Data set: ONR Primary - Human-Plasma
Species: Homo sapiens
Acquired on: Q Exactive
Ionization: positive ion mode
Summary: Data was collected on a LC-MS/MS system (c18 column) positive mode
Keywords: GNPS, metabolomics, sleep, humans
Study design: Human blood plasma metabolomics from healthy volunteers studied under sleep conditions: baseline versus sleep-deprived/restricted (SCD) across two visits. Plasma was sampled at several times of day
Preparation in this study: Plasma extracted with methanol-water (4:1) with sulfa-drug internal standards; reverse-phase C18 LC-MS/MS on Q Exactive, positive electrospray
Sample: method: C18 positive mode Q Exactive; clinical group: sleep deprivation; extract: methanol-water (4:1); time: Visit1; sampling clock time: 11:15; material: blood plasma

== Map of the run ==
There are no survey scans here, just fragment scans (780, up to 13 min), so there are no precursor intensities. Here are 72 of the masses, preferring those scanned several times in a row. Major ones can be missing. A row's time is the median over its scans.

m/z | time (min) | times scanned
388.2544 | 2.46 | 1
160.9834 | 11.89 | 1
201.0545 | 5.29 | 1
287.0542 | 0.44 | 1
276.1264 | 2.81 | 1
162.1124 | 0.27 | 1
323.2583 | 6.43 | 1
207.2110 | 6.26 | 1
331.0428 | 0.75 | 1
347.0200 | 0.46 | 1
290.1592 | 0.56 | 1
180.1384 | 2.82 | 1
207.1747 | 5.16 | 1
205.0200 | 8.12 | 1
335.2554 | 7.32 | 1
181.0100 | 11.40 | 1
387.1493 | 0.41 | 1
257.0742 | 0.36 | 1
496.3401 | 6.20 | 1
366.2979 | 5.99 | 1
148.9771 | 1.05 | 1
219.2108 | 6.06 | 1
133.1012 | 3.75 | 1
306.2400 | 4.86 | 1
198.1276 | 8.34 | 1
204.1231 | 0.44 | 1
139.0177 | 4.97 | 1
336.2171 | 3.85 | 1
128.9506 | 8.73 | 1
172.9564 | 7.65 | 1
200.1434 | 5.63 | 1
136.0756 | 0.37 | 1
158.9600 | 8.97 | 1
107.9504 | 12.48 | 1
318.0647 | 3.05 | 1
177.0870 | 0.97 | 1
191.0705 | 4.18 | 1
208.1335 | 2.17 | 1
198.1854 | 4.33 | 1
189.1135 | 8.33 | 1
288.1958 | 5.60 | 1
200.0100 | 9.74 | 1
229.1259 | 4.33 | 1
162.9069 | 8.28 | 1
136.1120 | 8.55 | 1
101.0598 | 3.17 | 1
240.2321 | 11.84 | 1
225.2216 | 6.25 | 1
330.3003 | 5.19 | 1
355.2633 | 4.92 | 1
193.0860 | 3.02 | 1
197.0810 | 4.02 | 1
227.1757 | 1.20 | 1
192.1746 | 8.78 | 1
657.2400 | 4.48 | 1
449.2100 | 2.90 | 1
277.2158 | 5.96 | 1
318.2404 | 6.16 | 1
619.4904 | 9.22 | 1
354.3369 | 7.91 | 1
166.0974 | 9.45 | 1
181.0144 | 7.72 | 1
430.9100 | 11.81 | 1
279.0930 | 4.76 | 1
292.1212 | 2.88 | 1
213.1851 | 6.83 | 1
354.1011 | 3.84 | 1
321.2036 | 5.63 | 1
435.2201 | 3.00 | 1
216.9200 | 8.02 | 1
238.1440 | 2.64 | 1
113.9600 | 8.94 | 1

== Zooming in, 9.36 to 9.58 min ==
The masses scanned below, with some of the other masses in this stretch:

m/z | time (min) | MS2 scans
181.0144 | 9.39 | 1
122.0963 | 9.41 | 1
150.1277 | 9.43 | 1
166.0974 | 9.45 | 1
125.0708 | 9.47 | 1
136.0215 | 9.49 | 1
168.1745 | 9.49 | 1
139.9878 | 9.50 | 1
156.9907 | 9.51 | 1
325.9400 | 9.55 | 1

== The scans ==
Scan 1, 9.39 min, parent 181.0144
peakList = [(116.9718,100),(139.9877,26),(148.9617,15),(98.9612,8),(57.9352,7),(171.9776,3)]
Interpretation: Likely inorganic or metal-containing ion.

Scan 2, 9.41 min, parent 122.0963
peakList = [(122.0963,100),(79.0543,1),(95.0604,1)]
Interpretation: Ion formula C8H12N+; adduct and structure open. This scan alone may not settle the call.
Peak formulas, by exact mass: 122.0963 C8H12N+ (precursor); 79.0543 C6H7+ (loss of C2H5N)

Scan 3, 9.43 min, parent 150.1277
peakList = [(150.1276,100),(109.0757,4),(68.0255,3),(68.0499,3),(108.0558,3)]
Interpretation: Tentative composition C10H16N+.

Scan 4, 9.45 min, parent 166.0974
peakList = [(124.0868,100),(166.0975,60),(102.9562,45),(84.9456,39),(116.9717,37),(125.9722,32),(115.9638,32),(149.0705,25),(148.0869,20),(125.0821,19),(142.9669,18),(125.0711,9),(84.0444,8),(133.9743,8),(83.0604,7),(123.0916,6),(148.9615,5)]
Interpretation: C8H12N3O+; most likely C8H11N3O as [M+H]+. No structure assigned.

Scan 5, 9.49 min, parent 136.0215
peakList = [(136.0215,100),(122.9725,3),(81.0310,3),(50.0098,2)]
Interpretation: Tentative composition C7H6NS+.

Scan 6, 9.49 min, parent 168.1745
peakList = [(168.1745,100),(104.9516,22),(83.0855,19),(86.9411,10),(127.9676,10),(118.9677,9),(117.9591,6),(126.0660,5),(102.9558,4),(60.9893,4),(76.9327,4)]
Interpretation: Ion formula C11H22N+; adduct and structure open.

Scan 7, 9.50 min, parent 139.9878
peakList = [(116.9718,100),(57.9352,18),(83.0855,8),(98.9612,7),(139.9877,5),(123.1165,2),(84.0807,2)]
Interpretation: Likely inorganic or metal-containing ion. This scan alone may not settle the call.

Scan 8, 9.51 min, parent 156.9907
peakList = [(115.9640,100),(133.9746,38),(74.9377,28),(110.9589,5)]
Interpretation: Likely nickel adduct ion: NiC4H7N2O+.

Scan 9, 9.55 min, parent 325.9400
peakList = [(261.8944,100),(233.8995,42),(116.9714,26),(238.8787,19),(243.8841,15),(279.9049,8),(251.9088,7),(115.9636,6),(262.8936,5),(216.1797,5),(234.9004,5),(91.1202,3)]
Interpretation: Likely inorganic or metal-containing ion.

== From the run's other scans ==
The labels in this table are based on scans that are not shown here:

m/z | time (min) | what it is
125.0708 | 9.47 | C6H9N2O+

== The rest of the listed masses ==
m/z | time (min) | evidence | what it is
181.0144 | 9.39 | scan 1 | probably an inorganic or metal-containing ion
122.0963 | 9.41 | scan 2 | probably C8H12N+
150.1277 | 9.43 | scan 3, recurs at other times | tentatively C10H16N+ (perhaps background, or a peak's tail)
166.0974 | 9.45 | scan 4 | probably C8H11N3O [M+H]+
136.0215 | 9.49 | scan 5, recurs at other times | tentatively C7H6NS+ (perhaps background, or a peak's tail)
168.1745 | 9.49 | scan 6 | probably C11H22N+
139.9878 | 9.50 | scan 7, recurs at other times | probably an inorganic or metal-containing ion (perhaps background, or a peak's tail)
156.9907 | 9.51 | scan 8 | probably a nickel adduct ion
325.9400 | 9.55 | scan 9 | probably an inorganic or metal-containing ion